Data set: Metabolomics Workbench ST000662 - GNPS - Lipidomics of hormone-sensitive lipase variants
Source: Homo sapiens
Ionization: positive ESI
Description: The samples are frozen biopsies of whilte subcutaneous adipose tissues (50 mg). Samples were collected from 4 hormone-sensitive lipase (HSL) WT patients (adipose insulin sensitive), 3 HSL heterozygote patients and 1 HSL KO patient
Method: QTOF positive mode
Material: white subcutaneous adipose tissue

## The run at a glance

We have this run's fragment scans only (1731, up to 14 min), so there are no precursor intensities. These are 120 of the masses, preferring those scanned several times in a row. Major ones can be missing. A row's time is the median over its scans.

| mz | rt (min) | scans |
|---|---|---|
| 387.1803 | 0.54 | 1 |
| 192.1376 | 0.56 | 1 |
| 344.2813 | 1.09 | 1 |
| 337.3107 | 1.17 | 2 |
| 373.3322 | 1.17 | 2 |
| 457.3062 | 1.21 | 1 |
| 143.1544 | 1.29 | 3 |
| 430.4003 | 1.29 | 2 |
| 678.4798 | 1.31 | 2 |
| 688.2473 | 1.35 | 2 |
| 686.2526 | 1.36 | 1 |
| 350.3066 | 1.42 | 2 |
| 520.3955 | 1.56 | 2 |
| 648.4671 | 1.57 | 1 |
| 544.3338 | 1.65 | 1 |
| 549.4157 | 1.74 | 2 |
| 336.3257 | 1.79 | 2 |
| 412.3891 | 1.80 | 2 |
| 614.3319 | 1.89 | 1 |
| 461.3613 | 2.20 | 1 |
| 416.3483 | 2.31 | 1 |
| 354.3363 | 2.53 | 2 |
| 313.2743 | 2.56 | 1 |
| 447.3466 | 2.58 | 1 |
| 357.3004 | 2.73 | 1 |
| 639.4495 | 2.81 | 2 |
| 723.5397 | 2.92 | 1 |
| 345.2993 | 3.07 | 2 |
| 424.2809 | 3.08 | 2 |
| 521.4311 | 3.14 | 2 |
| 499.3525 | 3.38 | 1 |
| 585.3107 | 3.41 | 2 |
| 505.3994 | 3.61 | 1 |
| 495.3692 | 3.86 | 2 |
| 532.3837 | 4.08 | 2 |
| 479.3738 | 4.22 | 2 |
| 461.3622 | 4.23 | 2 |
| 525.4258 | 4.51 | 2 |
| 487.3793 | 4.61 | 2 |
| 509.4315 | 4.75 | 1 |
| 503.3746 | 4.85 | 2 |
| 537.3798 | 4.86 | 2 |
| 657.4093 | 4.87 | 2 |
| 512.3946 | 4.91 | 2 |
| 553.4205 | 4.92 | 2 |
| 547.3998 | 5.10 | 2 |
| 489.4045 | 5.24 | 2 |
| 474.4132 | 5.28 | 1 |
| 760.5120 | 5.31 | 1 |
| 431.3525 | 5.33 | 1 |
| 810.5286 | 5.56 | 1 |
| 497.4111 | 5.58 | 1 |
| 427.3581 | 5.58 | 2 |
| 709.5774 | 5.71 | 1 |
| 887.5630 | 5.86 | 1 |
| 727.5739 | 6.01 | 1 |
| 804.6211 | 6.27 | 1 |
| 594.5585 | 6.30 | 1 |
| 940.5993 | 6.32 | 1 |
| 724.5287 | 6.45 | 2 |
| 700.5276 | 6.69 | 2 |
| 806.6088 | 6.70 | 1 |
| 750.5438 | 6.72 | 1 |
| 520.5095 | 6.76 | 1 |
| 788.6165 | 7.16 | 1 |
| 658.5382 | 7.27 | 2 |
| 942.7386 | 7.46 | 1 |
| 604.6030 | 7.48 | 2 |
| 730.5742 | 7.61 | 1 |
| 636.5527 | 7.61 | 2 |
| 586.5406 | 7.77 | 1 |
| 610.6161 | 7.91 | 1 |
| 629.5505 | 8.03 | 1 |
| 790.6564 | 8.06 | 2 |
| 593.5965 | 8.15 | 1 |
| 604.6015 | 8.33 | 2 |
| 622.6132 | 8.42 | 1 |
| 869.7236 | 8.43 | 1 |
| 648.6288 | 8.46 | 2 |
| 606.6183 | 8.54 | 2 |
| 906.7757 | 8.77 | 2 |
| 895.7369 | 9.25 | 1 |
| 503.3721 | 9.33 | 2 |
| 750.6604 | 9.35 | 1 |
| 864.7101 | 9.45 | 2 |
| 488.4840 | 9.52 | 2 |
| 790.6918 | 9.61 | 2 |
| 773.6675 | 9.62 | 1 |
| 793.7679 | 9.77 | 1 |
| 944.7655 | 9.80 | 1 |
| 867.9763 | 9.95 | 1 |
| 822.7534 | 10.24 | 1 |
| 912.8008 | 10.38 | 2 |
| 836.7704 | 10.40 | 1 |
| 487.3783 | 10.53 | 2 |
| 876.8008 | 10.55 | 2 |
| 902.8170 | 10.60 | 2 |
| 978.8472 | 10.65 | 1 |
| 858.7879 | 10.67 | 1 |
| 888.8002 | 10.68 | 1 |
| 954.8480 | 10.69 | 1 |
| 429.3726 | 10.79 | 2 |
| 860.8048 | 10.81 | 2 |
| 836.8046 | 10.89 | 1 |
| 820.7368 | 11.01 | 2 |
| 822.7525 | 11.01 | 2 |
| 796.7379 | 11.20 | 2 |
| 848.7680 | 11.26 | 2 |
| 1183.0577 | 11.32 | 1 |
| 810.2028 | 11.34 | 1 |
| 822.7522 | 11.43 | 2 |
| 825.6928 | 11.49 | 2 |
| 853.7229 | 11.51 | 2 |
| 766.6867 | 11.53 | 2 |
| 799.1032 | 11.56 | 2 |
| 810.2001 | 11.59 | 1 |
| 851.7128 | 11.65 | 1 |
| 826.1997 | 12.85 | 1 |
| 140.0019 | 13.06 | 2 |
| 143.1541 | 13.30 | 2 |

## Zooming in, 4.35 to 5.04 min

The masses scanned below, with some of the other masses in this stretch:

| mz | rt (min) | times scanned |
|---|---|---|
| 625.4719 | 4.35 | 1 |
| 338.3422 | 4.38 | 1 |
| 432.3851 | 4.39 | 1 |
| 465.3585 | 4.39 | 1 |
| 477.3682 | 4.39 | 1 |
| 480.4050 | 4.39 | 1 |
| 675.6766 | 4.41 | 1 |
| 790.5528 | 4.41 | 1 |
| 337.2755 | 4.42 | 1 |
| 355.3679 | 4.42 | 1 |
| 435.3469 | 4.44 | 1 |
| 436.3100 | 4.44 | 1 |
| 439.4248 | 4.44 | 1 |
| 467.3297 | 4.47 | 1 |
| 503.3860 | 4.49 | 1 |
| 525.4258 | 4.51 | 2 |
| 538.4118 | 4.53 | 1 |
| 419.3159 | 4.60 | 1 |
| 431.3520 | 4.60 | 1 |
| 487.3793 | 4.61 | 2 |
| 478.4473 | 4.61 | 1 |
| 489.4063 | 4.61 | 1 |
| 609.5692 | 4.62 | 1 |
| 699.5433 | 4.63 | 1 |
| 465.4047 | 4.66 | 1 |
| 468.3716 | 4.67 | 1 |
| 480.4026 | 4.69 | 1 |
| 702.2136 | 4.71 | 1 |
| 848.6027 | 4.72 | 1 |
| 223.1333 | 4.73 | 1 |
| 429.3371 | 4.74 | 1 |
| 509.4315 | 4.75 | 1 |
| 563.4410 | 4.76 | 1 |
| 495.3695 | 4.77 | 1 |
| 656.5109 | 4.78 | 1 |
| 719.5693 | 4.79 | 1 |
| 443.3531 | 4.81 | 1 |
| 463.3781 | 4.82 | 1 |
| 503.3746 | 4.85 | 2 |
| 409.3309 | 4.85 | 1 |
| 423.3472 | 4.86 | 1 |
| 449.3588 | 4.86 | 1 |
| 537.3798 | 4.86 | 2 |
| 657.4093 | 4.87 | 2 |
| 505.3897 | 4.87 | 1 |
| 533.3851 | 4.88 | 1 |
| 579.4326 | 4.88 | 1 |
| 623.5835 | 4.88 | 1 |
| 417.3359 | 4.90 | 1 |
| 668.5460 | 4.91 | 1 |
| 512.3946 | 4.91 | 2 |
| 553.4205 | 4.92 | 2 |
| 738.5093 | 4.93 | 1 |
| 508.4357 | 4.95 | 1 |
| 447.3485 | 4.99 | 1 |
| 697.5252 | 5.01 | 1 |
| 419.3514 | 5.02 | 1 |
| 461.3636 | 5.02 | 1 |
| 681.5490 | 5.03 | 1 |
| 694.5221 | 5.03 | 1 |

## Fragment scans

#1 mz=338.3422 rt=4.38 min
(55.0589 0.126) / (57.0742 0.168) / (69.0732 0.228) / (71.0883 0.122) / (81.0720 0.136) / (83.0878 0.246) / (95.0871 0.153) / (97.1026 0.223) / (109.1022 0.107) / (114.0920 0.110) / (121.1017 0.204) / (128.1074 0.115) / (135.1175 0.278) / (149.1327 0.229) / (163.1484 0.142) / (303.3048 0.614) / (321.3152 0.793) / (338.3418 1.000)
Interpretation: Tentatively the lipid FA 22:1 amide (C22H43NO, [M+H]+).
Peaks: 338.3418: C22H44NO+ (precursor); 321.3152: C22H41O+ (loss of NH3); 303.3048: C22H39+ (loss of H2O + NH3); 163.1484: C12H19+; 149.1327: C11H17+; 135.1175: C10H15+; 128.1074: C7H14NO+; 121.1017: C9H13+; 114.0920: C6H12NO+; 109.1022: C8H13+

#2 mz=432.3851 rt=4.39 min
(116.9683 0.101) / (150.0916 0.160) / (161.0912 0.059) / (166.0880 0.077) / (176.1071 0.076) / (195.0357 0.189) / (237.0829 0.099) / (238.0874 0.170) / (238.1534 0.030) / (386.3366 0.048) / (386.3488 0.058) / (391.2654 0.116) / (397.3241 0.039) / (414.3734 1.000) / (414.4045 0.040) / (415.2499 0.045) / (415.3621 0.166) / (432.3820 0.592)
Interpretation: Ion formula probably C28H50NO2+.
Chance of each structure for C28H49NO2 [M+H]+: Cc1c(C)c2c(c(N)c1O)CCC(C)(CCCC(C)CCCC(C)CCCC(C)C)O2: 13%; something else: 87%
Peaks: 432.3820: C28H50NO2+ (precursor); 414.3734: C28H48NO+ (loss of H2O); 176.1071: C11H14NO+; 150.0916: C9H12NO+

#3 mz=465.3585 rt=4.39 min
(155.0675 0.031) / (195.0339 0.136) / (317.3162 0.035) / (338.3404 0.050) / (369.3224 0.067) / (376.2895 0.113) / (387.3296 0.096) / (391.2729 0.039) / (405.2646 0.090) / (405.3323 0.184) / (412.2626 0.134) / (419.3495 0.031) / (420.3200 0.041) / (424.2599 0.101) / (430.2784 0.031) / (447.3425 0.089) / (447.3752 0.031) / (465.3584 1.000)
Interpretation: Ion formula probably C28H49O5+.

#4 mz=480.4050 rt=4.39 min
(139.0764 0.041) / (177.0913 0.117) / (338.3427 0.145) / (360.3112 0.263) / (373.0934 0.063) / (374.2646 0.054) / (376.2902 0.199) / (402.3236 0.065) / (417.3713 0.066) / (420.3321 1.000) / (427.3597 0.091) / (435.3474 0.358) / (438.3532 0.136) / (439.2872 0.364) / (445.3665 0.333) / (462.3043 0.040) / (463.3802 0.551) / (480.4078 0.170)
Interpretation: Precursor loses NH3 to 463.3802, C2H7N to 435.3474.

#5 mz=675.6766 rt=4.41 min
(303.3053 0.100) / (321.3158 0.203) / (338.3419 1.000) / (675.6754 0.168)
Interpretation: Elutes with scan 1, and the two masses fit one molecule, C22H43NO, as [M+H]+ there and [2M+H]+ here. That would make the ion C44H87N2O2+.
Peaks: 675.6754: C44H87N2O2+ (precursor); 338.3419: C22H44NO+; 321.3158: C22H41O+; 303.3053: C22H39+

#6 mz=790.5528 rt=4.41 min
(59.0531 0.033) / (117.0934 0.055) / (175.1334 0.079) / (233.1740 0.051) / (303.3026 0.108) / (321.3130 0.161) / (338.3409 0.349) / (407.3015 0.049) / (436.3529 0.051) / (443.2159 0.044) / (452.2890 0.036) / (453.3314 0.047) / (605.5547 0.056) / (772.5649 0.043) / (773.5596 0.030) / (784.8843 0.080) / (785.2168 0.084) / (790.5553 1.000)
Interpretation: Ion formula probably C38H80NO15+. The call may need more than this one scan.

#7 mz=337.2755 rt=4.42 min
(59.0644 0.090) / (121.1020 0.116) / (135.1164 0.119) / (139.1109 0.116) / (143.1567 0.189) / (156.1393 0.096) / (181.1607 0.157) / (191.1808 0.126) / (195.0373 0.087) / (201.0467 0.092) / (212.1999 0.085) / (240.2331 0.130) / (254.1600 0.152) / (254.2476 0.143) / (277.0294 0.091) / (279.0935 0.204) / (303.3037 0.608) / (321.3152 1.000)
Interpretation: Small ions: 135.1164 C10H15+, 121.1020 C9H13+.

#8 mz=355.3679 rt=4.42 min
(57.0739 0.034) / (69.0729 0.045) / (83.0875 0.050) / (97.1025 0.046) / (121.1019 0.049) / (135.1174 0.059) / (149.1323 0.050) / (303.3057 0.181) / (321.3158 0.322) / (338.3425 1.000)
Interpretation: Appears at about the same time as scan 1, and the two masses fit one molecule, C22H43NO, as [M+H]+ there and [M+NH4]+ here. So this ion is probably C22H47N2O+.
Peaks: 338.3425: C22H44NO+ (loss of NH3); 149.1323: C11H17+; 135.1174: C10H15+; 121.1019: C9H13+

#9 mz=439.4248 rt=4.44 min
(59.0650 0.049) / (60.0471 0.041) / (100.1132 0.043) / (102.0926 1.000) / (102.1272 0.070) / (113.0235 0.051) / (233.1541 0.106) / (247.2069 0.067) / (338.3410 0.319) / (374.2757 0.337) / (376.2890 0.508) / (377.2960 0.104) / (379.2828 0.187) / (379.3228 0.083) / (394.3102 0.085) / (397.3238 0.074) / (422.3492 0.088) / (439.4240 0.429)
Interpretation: Small ions: 113.0235 C5H5O3+, 102.1272 C6H16N+.

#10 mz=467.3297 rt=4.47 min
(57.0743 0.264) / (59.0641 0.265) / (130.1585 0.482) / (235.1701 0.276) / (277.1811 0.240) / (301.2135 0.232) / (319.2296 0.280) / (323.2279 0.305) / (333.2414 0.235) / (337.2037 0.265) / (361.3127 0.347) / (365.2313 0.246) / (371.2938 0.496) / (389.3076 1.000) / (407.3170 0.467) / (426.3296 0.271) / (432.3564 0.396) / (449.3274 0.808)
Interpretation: Small ions: 130.1585 C8H20N+.

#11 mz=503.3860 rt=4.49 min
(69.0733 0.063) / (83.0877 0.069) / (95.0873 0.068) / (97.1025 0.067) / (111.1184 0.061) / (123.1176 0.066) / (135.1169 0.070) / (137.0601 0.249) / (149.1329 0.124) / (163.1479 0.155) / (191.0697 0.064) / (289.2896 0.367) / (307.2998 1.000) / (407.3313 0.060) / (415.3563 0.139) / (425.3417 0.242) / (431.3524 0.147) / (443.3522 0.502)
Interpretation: Precursor loses C6H6 to 425.3417. Small ions: 163.1479 C12H19+, 149.1329 C11H17+, 135.1169 C10H15+, 123.1176 C9H15+. Candidate ion formulas, none certain: C30H51N2O4+ 0.12.

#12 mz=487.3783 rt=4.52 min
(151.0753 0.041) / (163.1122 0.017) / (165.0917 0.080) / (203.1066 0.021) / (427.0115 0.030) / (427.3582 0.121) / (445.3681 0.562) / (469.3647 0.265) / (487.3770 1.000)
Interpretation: The ion is C31H51O4+.
Peaks: 487.3770: C31H51O4+ (precursor); 445.3681: C29H49O3+ (loss of C2H2O); 427.3582: C29H47O2+ (loss of C2H4O2); 165.0917: C10H13O2+; 151.0753: C9H11O2+

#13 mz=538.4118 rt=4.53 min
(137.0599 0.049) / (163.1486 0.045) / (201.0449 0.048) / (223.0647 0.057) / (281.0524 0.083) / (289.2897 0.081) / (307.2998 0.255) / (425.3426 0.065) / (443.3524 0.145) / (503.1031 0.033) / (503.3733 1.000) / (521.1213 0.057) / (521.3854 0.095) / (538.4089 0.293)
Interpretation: Ion formula probably C31H56NO6+.
Peaks: 538.4089: C31H56NO6+ (precursor); 521.3854: C31H53O6+ (loss of NH3); 503.3733: C31H51O5+ (loss of H2O + NH3); 443.3524: C29H47O3+; 425.3426: C29H45O2+; 307.2998: C21H39O+; 289.2897: C21H37+; 163.1486: C12H19+; 137.0599: C8H9O2+

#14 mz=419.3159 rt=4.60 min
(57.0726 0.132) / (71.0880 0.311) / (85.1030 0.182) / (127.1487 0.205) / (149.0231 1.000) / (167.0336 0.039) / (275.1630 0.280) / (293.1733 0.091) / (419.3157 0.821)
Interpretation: Likely Diisononyl phthalate, CC(C)CCCCCCOC(=O)c1ccccc1C(=O)OCCCCCCC(C)C or a close isomer (C26H42O4, [M+H]+). Class: Benzene and substituted derivatives.
Chance of each structure for C26H42O4 [M+H]+: Diisononyl phthalate, CC(C)CCCCCCOC(=O)c1ccccc1C(=O)OCCCCCCC(C)C: 38%; Bis(3,5,5-trimethylhexyl) phthalate, CC(CCOC(=O)c1ccccc1C(=O)OCCC(C)CC(C)(C)C)CC(C)(C)C: 8%; something else: 54%
Peaks: 419.3157: C26H43O4+ (precursor); 293.1733: C17H25O4+; 275.1630: C17H23O3+; 149.0231: C8H5O3+; 127.1487: C9H19+

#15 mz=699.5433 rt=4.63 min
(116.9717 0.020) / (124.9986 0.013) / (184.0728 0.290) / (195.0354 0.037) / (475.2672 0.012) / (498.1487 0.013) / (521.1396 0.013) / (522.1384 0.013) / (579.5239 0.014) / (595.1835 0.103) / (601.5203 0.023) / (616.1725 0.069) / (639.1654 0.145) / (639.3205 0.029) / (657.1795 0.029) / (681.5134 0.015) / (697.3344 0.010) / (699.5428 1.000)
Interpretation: Lipid: SM 34:3;O2 (C39H75N2O6P, [M+H]+).
Peaks: 699.5428: C39H76N2O6P+ (precursor); 184.0728: C5H15NO4P+; 124.9986: C4HN2O3+

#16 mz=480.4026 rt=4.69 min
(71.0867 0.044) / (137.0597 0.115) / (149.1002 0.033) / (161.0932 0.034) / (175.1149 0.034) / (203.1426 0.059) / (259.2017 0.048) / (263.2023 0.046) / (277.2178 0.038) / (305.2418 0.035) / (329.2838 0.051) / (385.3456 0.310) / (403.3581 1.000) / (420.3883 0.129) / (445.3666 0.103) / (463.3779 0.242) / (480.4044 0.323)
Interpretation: Ion formula probably C29H54NO4+.
Peaks: 480.4044: C29H54NO4+ (precursor); 463.3779: C29H51O4+ (loss of NH3); 445.3666: C29H49O3+ (loss of H2O + NH3); 403.3581: C27H47O2+ (loss of C2H7NO2); 385.3456: C27H45O+; 263.2023: C17H27O2+; 203.1426: C14H19O+; 137.0597: C8H9O2+

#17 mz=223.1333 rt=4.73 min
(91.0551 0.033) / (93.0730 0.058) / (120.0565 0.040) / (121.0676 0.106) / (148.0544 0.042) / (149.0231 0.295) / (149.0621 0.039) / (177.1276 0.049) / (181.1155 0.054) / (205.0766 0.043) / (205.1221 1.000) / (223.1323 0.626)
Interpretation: Ion formula probably C13H19O3+. The call may need more than this one scan.
Peaks: 223.1323: C13H19O3+ (precursor); 205.1221: C13H17O2+ (loss of H2O); 177.1276: C12H17O+ (loss of CH2O2)

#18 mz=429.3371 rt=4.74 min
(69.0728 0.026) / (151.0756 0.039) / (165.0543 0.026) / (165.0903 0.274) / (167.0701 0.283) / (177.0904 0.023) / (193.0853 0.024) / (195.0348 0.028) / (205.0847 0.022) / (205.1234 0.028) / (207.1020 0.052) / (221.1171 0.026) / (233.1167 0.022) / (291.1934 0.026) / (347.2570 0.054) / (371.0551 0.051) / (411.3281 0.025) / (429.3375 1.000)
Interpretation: The ion is C28H45O3+.
Peaks: 429.3375: C28H45O3+ (precursor); 411.3281: C28H43O2+ (loss of H2O); 347.2570: C22H35O3+ (loss of C6H10); 233.1167: C14H17O3+; 221.1171: C13H17O3+; 207.1020: C12H15O3+; 205.1234: C13H17O2+; 193.0853: C11H13O3+; 177.0904: C11H13O2+; 167.0701: C9H11O3+; 165.0903: C10H13O2+; 165.0543: C9H9O3+; 151.0756: C9H11O2+

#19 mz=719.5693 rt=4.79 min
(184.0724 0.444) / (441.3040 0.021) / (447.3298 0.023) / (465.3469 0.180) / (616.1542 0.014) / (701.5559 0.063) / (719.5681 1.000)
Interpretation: Ion C39H80N2O7P+, likely [M+H]+ of C39H79N2O7P; structure open.
Peaks: 719.5681: C39H80N2O7P+ (precursor); 701.5559: C39H78N2O6P+ (loss of H2O); 465.3469: C23H50N2O5P+

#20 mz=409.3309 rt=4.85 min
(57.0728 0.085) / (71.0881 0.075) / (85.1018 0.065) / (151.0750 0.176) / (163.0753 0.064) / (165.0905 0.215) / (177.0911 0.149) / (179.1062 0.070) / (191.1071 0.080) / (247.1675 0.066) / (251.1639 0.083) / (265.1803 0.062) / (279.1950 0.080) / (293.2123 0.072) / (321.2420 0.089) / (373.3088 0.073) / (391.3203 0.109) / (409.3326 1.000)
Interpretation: The ion is best explained as C25H45O4+.
Peaks: 409.3326: C25H45O4+ (precursor); 391.3203: C25H43O3+ (loss of H2O); 373.3088: C25H41O2+ (loss of 2 H2O); 321.2420: C20H33O3+ (loss of C5H12O); 293.2123: C18H29O3+; 279.1950: C17H27O3+; 265.1803: C16H25O3+; 251.1639: C15H23O3+; 191.1071: C12H15O2+; 179.1062: C11H15O2+; 177.0911: C11H13O2+; 165.0905: C10H13O2+; 163.0753: C10H11O2+; 151.0750: C9H11O2+; 85.1018: C6H13+

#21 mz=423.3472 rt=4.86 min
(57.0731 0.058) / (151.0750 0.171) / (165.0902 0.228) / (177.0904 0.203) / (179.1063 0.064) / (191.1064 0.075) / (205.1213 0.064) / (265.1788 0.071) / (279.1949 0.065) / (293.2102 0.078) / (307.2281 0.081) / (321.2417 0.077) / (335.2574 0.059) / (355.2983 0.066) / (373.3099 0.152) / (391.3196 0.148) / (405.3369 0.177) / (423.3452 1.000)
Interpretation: Ion formula probably C26H47O4+.
Peaks: 423.3452: C26H47O4+ (precursor); 405.3369: C26H45O3+ (loss of H2O); 391.3196: C25H43O3+ (loss of CH4O); 373.3099: C25H41O2+; 355.2983: C25H39O+; 335.2574: C21H35O3+ (loss of C5H12O); 321.2417: C20H33O3+; 307.2281: C19H31O3+; 293.2102: C18H29O3+; 279.1949: C17H27O3+; 265.1788: C16H25O3+; 205.1213: C13H17O2+; 191.1064: C12H15O2+; 179.1063: C11H15O2+; 177.0904: C11H13O2+; 165.0902: C10H13O2+; 151.0750: C9H11O2+

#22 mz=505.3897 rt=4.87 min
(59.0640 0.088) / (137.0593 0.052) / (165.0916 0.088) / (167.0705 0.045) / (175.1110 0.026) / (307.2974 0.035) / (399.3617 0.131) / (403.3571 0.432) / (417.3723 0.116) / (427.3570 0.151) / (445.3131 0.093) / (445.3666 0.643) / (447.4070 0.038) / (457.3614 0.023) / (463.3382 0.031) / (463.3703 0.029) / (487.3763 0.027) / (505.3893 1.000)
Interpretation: Formula C31H52O5 ([M+H]+), rings plus double bonds: 6. No structure assigned.
Peaks: 505.3893: C31H53O5+ (precursor); 487.3763: C31H51O4+ (loss of H2O); 445.3666: C29H49O3+ (loss of C2H4O2); 427.3570: C29H47O2+ (loss of C2H6O3); 417.3723: C28H49O2+ (loss of C3H4O3); 403.3571: C27H47O2+; 399.3617: C28H47O+; 175.1110: C12H15O+; 167.0705: C9H11O3+; 165.0916: C10H13O2+; 137.0593: C8H9O2+

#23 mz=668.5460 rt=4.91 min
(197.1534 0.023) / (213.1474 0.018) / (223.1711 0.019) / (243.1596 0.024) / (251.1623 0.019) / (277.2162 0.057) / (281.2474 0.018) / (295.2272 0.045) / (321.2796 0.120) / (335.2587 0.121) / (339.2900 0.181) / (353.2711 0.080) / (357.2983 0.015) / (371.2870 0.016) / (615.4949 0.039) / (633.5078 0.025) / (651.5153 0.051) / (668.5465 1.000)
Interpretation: The ion is C39H74NO7+.
Peaks: 668.5465: C39H74NO7+ (precursor); 633.5078: C39H69O6+ (loss of H2O + NH3); 357.2983: C21H41O4+; 339.2900: C21H39O3+; 335.2587: C21H35O3+; 321.2796: C21H37O2+; 295.2272: C18H31O3+; 281.2474: C18H33O2+; 277.2162: C18H29O2+; 243.1596: C13H23O4+; 197.1534: C12H21O2+

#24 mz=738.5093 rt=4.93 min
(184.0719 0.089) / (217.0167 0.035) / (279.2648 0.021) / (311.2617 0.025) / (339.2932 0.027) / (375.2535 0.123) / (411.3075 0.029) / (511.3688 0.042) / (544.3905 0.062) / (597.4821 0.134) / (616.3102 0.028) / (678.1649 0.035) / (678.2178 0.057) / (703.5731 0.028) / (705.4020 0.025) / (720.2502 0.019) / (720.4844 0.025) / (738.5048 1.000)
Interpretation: Ion formula probably C41H73NO8P+. Class: Glycerophospholipids.
Peaks: 738.5048: C41H73NO8P+ (precursor); 544.3905: C33H55NO3P+; 511.3688: C32H49NO4+•; 375.2535: C23H35O4+; 339.2932: C24H37N+•; 311.2617: C22H33N+•

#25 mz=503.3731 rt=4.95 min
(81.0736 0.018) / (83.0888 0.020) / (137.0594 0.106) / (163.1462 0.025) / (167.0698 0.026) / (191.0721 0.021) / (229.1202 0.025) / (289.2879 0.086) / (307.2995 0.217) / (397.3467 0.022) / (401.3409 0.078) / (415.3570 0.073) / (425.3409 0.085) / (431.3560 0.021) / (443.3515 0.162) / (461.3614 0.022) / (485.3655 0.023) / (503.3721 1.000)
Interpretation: The ion is C31H51O5+.
Peaks: 503.3721: C31H51O5+ (precursor); 485.3655: C31H49O4+ (loss of H2O); 461.3614: C29H49O4+ (loss of C2H2O); 443.3515: C29H47O3+ (loss of C2H4O2); 425.3409: C29H45O2+ (loss of C2H6O3); 415.3570: C28H47O2+ (loss of C3H4O3); 401.3409: C27H45O2+; 397.3467: C28H45O+; 307.2995: C21H39O+; 289.2879: C21H37+; 167.0698: C9H11O3+; 137.0594: C8H9O2+

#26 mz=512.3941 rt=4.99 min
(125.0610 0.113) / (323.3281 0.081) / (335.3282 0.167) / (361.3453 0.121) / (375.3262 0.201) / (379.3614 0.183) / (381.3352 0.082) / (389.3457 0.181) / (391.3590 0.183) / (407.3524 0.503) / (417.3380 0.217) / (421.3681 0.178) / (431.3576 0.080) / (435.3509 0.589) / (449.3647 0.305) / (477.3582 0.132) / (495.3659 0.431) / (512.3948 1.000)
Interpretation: Ion C29H54NO6+, likely [M+NH4]+ of C29H50O6; structure open.
Peaks: 512.3948: C29H54NO6+ (precursor); 495.3659: C29H51O6+ (loss of NH3); 477.3582: C29H49O5+ (loss of H2O + NH3); 449.3647: C28H49O4+ (loss of CH5NO2); 421.3681: C27H49O3+ (loss of C2H5NO3); 417.3380: C27H45O3+; 407.3524: C26H47O3+; 391.3590: C26H47O2+; 381.3352: C24H45O3+; 375.3262: C25H43O2+; 361.3453: C25H45O+

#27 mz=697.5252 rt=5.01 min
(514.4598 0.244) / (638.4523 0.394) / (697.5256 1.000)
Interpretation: [M+Na]+ of SM 32:1;O2, C37H75N2O6P.
Peaks: 697.5256: C37H75N2NaO6P+ (precursor); 638.4523: C34H66NNaO6P+ (loss of C3H9N)

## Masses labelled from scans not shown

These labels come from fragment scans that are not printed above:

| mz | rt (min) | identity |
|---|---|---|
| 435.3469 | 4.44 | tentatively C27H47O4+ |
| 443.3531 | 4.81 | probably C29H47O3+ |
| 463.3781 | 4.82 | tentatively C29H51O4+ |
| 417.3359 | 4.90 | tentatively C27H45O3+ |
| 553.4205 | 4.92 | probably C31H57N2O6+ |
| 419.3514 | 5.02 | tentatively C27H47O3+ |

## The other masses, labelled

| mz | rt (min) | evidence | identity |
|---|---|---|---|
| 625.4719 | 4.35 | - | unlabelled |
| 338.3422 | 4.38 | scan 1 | tentatively FA 22:1 amide, C22H43NO [M+H]+, usually a lab contaminant |
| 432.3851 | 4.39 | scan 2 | tentatively C28H50NO2+ |
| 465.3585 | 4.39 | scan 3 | tentatively C28H49O5+ |
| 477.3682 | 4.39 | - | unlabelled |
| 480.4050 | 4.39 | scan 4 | unlabelled |
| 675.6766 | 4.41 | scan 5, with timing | probably [2M+H]+ of the molecule that gives 338.3422 (tentatively FA 22:1 amide), usually a lab contaminant |
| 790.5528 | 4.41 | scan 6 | tentatively C38H80NO15+ |
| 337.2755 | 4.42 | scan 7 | unlabelled |
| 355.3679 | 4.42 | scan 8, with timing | probably [M+NH4]+ of the molecule that gives 338.3422 (tentatively FA 22:1 amide), usually a lab contaminant |
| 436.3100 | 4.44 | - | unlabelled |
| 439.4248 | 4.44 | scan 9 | unlabelled |
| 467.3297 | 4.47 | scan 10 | unlabelled |
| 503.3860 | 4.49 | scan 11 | unlabelled |
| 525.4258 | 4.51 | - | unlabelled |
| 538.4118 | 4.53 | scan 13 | tentatively C31H56NO6+ |
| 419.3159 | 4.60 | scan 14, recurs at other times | likely Diisononyl phthalate or an isomer, C26H42O4 [M+H]+, usually a lab contaminant (perhaps background, or a peak's tail) |
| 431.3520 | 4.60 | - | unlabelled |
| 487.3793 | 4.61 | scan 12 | C31H51O4+ |
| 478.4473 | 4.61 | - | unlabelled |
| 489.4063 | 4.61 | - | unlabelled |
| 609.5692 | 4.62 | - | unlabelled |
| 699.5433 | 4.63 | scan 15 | SM 34:3;O2, C39H75N2O6P [M+H]+ |
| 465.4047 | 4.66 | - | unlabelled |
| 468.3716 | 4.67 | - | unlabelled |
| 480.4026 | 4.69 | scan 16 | tentatively C29H54NO4+ |
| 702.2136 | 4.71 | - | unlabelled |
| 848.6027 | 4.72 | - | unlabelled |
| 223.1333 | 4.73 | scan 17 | tentatively C13H19O3+ |
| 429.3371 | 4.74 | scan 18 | C28H45O3+ |
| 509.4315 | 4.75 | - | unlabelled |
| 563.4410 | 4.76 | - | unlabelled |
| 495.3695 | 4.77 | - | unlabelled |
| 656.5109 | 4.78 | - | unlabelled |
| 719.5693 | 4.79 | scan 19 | probably C39H79N2O7P [M+H]+ |
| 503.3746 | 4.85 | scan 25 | C31H51O5+ |
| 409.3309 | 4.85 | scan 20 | C25H45O4+ |
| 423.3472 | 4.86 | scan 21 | tentatively C26H47O4+ |
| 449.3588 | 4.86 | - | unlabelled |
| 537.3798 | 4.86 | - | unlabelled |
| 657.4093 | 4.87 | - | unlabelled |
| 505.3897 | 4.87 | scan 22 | probably C31H52O5 [M+H]+ |
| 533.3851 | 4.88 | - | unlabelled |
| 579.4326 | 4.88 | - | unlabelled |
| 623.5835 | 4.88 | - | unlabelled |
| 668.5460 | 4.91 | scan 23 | C39H74NO7+ |
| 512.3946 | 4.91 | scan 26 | probably C29H50O6 [M+NH4]+ |
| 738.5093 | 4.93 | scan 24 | tentatively C41H73NO8P+ |
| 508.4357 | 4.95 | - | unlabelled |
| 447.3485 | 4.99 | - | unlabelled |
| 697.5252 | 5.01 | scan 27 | SM 32:1;O2, C37H75N2O6P [M+Na]+ |
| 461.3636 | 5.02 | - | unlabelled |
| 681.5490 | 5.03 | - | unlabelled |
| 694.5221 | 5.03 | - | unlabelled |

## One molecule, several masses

- At 4.38 min, 3 masses probably come from one molecule, tentatively FA 22:1 amide (C22H43NO), usually a lab contaminant: 338.3422 [M+H]+, 355.3679 [M+NH4]+ and 675.6766 [2M+H]+.